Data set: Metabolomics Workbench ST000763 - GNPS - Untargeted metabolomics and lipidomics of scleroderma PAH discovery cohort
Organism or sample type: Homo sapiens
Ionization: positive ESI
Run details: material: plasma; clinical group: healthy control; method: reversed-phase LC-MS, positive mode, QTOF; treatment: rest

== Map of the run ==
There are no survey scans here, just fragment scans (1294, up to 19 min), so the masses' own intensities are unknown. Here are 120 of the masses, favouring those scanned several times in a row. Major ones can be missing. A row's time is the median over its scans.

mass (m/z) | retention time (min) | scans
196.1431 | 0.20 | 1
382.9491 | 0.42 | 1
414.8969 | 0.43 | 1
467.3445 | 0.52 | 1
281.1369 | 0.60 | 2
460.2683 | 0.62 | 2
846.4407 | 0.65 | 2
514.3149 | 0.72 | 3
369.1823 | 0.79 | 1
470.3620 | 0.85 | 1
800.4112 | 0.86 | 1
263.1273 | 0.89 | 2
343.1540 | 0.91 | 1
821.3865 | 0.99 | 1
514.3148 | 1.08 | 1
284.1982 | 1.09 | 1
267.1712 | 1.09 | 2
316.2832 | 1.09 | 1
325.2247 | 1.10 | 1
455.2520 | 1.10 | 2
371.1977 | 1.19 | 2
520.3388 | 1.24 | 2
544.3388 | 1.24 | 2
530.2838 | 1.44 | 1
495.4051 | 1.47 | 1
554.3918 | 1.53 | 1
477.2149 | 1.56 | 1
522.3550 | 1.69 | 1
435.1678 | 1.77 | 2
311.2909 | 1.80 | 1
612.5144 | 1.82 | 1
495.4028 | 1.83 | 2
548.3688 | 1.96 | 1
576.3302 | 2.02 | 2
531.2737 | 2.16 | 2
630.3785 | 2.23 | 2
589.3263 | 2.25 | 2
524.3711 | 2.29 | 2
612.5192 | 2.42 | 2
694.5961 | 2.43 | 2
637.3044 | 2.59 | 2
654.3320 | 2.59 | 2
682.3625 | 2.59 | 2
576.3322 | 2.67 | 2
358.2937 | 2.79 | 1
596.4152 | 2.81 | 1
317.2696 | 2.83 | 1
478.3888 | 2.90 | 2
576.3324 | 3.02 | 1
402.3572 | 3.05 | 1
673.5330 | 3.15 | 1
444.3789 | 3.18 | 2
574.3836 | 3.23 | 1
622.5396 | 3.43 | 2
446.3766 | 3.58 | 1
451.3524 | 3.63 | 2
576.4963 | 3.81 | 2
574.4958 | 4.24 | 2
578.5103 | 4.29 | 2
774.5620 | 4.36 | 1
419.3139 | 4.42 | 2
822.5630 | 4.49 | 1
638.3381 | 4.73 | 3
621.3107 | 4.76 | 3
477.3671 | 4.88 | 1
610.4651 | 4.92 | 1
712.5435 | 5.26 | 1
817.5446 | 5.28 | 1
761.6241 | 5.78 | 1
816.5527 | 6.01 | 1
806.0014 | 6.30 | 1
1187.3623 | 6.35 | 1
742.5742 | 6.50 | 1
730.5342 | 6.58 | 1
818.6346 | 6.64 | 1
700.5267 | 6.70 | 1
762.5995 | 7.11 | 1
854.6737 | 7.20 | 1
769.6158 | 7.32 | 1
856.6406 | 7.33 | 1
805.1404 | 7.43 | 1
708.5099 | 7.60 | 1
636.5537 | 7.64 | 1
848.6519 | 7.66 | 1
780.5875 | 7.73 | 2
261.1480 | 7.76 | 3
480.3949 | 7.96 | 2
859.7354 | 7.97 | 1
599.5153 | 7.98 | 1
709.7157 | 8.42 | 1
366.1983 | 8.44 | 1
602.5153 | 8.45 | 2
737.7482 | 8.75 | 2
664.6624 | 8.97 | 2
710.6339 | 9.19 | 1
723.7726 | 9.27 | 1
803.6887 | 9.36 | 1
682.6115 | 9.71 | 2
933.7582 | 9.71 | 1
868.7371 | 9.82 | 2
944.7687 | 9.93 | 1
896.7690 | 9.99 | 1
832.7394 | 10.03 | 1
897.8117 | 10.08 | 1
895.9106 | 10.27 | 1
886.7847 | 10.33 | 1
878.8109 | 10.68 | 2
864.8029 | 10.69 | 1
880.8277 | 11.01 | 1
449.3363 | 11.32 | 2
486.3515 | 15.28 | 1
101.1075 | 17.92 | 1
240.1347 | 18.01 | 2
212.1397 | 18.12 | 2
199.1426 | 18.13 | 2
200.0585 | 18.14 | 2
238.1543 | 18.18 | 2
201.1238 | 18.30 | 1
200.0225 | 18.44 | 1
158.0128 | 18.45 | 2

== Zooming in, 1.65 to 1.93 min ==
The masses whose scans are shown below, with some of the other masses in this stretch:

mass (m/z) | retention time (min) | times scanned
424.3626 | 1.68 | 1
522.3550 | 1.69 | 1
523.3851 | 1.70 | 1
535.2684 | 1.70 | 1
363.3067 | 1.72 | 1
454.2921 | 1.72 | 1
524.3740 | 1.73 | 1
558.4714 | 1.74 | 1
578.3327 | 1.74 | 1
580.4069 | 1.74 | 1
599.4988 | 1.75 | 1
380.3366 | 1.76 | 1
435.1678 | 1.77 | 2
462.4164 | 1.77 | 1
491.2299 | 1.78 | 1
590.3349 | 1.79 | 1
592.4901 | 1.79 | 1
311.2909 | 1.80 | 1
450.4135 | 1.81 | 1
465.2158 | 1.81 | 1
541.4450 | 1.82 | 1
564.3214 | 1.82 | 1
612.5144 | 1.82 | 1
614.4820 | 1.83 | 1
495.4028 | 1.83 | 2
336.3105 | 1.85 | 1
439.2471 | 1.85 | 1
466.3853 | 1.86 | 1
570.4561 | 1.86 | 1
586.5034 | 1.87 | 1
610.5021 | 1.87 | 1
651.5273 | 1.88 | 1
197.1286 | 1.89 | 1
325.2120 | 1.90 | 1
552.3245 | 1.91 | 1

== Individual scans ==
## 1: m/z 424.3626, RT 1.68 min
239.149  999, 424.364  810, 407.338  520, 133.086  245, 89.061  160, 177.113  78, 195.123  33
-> [M+NH4]+ of C22H46O6; probably Laureth-5, CCCCCCCCCCCCOCCOCCOCCOCCOCCO or a near isomer. (p = 0.78).
Peak assignments:
  424.364 precursor
  407.338 C22H47O6+ (NH3 lost)
  239.149 C10H23O6+

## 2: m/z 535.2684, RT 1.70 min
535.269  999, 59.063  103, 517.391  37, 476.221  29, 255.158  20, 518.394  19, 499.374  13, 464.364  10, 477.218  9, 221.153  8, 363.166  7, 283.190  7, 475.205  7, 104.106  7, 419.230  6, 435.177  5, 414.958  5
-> Tentative composition C30H40NaO7+. This scan alone may not settle the call.

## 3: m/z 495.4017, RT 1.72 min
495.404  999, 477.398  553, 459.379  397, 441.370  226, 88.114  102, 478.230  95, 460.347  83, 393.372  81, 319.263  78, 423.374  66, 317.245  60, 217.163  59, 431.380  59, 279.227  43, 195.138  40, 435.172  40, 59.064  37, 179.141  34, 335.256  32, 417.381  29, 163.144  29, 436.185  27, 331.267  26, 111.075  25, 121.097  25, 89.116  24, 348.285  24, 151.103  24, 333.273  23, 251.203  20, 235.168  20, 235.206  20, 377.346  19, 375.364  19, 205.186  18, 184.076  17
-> Tentative composition C30H55O5+. This scan alone may not settle the call.

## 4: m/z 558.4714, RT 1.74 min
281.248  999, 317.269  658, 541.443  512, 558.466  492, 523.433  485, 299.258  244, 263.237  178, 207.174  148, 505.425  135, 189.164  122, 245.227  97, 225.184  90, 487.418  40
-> Tentative composition C32H64NO6+. (p = 0.89).
Peak assignments:
  505.425 C32H57O4+ (2 H2O + NH3 lost)
  487.418 C32H55O3+
  317.269 C18H37O4+
  299.258 C18H35O3+
  281.248 C18H33O2+
  263.237 C18H31O+
  245.227 C18H29+
  225.184 C14H25O2+
  207.174 C14H23O+
  189.164 C14H21+

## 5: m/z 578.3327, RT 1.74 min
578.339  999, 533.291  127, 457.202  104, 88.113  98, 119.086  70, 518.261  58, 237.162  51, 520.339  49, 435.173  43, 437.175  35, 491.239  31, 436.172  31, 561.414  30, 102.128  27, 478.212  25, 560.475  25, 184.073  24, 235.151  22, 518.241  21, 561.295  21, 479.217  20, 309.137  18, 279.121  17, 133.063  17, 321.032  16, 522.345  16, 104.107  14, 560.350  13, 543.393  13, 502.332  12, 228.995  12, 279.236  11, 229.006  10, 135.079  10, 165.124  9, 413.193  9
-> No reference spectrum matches. No formula scored well. Fragments with one fitting formula: 119.086 C9H11+, 104.107 C5H14NO+, 102.128 C6H16N+, 88.113 C5H14N+.

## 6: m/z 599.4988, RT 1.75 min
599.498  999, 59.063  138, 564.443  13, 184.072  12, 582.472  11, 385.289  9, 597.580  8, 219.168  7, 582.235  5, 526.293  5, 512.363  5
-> Tentative composition C34H67N2O6+. Another ion of the same compound would help confirm this.

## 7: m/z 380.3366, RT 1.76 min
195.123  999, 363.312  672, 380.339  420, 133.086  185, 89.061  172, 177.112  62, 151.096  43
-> [M+NH4]+ of C20H42O5; probably 3,6,9,12-Tetraoxatetracosan-1-ol, CCCCCCCCCCCCOCCOCCOCCOCCO or a near isomer. (p = 0.79). Class: Organooxygen compounds.
Peak assignments:
  380.339 precursor
  363.312 C20H43O5+ (NH3 lost)
  195.123 C8H19O5+
  151.096 C6H15O4+

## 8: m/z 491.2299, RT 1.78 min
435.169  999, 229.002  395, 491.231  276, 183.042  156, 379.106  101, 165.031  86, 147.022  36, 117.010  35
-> Tentative composition C23H41O7P2+. (p = 0.59).
Peak assignments:
  491.231 precursor
  435.169 C19H33O7P2+ (C4H8 lost)
  379.106 C15H25O7P2+
  229.002 C5H11O6P2+
  165.031 C5H10O4P+

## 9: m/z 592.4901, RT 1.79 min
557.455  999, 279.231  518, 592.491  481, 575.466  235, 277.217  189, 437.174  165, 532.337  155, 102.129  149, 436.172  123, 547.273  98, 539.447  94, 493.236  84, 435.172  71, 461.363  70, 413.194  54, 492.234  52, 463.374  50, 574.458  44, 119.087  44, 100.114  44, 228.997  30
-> Tentative composition C36H66NO5+. This scan alone may not settle the call. (p = 0.72).
Peak assignments:
  592.491 precursor
  575.466 C36H63O5+ (NH3 lost)
  557.455 C36H61O4+ (H2O + NH3 lost)
  539.447 C36H59O3+ (2 H2O + NH3 lost)
  461.363 C29H49O4+
  279.231 C18H31O2+
  277.217 C18H29O2+
  102.129 C6H16N+

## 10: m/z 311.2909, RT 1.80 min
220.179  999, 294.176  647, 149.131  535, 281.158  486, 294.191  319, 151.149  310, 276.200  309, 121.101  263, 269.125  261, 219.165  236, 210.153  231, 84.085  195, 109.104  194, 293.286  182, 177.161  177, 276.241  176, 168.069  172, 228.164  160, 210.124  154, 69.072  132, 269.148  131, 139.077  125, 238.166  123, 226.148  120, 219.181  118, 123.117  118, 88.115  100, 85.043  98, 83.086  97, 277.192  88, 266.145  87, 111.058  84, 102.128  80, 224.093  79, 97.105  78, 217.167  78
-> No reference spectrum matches. No formula scored well. Fragments with one fitting formula: 102.128 C6H16N+, 83.086 C6H11+.

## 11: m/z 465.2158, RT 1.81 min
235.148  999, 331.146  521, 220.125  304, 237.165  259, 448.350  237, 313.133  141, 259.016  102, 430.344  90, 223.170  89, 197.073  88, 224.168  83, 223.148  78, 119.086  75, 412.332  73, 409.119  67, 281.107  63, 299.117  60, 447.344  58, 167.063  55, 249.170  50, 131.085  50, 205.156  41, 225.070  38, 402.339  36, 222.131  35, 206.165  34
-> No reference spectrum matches. No formula scored well. Fragments with one fitting formula: 131.085 C10H11+, 119.086 C9H11+.

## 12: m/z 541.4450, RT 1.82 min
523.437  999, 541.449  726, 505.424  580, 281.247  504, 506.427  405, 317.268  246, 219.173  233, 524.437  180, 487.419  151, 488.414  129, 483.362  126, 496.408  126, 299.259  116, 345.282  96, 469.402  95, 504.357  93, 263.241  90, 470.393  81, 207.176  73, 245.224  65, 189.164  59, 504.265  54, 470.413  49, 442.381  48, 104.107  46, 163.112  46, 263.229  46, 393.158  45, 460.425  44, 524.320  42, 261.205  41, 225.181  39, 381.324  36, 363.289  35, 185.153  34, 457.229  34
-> Tentative composition C32H61O6+. This scan alone may not settle the call. (p = 0.76).
Peak assignments:
  541.449 precursor
  523.437 C32H59O5+ (H2O lost)
  505.424 C32H57O4+ (2 H2O lost)
  469.402 C32H53O2+
  317.268 C18H37O4+
  299.259 C18H35O3+
  281.247 C18H33O2+
  261.205 C14H29O4+
  189.164 C14H21+
  163.112 C11H15O+

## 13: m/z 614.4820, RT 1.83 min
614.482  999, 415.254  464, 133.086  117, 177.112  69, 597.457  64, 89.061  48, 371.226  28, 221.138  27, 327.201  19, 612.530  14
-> C31H68NO10+; most likely C31H64O10 as [M+NH4]+. No structure assigned. (p = 0.85).
Peak assignments:
  614.482 precursor
  597.457 C31H65O10+ (NH3 lost)
  415.254 C18H39O10+
  371.226 C16H35O9+
  327.201 C14H31O8+
  221.138 C10H21O5+
  177.112 C8H17O4+
  133.086 C6H13O3+
Possible structures for C31H64O10 [M+NH4]+ (probability):
  CCCCCCCCCCCCCOCCOCCOCCOCCOCCOCCOCCOCCOCCO, p=0.05
  CCCCCCCC(CCCCC)OCCOCCOCCOCCOCCOCCOCCOCCOCCO, p=0.05
  CCCCCCCCCCCC(C)OCCOCCOCCOCCOCCOCCOCCOCCOCCO (in silico), p=0.03
  something else, p=0.87

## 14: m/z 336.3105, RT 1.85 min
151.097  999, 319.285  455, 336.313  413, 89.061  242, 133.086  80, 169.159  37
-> [M+NH4]+ of C18H38O4; probably Triethylene Glycol Monododecyl Ether, CCCCCCCCCCCCOCCOCCOCCO or a near isomer. (p = 0.80). Class: Organooxygen compounds.
Peak assignments:
  336.313 precursor
  319.285 C18H39O4+ (NH3 lost)
  151.097 C6H15O4+

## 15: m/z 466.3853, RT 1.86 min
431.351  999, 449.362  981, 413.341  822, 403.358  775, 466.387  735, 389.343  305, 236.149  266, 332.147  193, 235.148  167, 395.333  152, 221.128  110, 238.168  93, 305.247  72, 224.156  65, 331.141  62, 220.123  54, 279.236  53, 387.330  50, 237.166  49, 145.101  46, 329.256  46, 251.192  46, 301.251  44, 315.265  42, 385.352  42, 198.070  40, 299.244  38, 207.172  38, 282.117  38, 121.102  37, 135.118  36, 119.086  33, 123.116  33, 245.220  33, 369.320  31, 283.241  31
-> Tentative composition C28H52NO4+. (p = 0.76).
Peak assignments:
  466.387 precursor
  449.362 C28H49O4+ (NH3 lost)
  431.351 C28H47O3+ (H2O + NH3 lost)
  413.341 C28H45O2+ (2 H2O + NH3 lost)
  403.358 C27H47O2+ (CH5NO2 lost)
  395.333 C28H43O+
  389.343 C26H45O2+ (C2H7NO2 lost)
  305.247 C20H33O2+
  237.166 C18H21+
  235.148 C18H19+
  145.101 C11H13+
Possible structures for C28H48O4 [M+NH4]+ (probability):
  CC(C)CCCC(C)C1CCC2C(CC(=O)O)C(C3(C)CCC(O)CC3=O)CCC2(C)C1, p=0.21
  CC=CCC1C(CC)C=CC(CCCCCCCC(=O)O)C1CCCCCCCC(=O)O, p=0.03
  something else, p=0.76

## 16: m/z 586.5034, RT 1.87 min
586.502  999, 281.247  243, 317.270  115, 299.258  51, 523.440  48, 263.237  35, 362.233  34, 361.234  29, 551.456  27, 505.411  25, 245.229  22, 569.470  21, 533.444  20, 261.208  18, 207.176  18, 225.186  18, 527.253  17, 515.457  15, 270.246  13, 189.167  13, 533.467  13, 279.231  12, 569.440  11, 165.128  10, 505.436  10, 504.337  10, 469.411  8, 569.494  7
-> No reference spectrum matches. Candidate ion formulas, none certain: C34H68NO6+ 0.68. Top candidate: [M+NH4]+ of C34H64O6. Assuming C34H68NO6+: assigned ions: 317.270 C18H37O4+, 299.258 C18H35O3+, 281.247 C18H33O2+, 279.231 C18H31O2+, 263.237 C18H31O+, 261.208 C14H29O4+, 225.186 C14H25O2+, 207.176 C14H23O+, 165.128 C11H17O+.

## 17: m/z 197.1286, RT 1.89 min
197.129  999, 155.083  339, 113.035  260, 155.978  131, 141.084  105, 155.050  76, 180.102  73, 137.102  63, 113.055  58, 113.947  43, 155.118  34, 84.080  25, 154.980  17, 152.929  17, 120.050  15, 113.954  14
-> C10H17N2O2+; most likely C10H16N2O2 as [M+H]+. No structure assigned. (p = 0.87).
Peak assignments:
  197.129 precursor
  180.102 C10H14NO2+ (NH3 lost)
  155.118 C8H15N2O+ (C2H2O lost)
  155.083 C7H11N2O2+ (C3H6 lost)
  113.035 C4H5N2O2+ (C6H12 lost)
  84.080 C5H10N+
Possible structures for C10H16N2O2 [M+H]+ (probability):
  1,3-dipropylpyrimidine-2,4-dione, CCCn1ccc(=O)n(CCC)c1=O, p=0.09
  1,3-di(propan-2-yl)pyrimidine-2,4-dione, CC(C)n1ccc(=O)n(C(C)C)c1=O, p=0.03
  something else, p=0.88

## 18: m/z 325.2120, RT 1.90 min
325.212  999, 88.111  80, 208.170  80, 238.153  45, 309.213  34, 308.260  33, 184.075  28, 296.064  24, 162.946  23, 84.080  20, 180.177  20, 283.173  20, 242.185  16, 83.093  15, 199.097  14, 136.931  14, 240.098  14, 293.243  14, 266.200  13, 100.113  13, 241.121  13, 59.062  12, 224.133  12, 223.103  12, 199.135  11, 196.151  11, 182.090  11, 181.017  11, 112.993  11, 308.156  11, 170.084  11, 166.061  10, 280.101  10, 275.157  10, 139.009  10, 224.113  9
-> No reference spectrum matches. No formula scored well. Fragments with one fitting formula: 100.113 C6H14N+, 88.111 C5H14N+, 84.080 C5H10N+.

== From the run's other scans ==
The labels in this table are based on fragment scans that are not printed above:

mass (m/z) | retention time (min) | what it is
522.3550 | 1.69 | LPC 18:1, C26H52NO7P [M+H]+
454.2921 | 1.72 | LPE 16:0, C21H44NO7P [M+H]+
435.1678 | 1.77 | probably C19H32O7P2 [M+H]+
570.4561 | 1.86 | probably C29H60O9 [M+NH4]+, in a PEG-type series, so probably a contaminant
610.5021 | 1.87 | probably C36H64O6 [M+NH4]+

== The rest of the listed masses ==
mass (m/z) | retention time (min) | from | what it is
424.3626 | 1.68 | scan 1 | likely Laureth-5 or an isomer, C22H46O6 [M+NH4]+, usually a lab contaminant
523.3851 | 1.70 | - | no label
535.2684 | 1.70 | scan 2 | tentatively C30H40NaO7+
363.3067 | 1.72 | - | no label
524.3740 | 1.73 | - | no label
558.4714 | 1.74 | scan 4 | tentatively C32H64NO6+
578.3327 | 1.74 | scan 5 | no label
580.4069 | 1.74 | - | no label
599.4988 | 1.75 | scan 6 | tentatively C34H67N2O6+
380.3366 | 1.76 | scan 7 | likely 3,6,9,12-Tetraoxatetracosan-1-ol or an isomer, C20H42O5 [M+NH4]+, usually a lab contaminant
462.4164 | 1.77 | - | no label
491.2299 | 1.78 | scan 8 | tentatively C23H41O7P2+
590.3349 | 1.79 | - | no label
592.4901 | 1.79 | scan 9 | tentatively C36H66NO5+
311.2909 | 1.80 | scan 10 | no label
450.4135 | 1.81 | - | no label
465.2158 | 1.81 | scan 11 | no label
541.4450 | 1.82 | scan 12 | tentatively C32H61O6+
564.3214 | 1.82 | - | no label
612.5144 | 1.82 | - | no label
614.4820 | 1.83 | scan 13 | probably C31H64O10 [M+NH4]+, in a PEG-type series, so probably a contaminant
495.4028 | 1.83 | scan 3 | tentatively C30H55O5+
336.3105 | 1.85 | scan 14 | likely Triethylene Glycol Monododecyl Ether or an isomer, C18H38O4 [M+NH4]+, usually a lab contaminant
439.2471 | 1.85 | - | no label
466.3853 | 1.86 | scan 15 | tentatively C28H52NO4+
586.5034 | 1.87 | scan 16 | no label
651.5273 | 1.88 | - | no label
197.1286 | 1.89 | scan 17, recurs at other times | probably C10H16N2O2 [M+H]+ (perhaps background, or a peak's tail)
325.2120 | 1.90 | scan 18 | no label
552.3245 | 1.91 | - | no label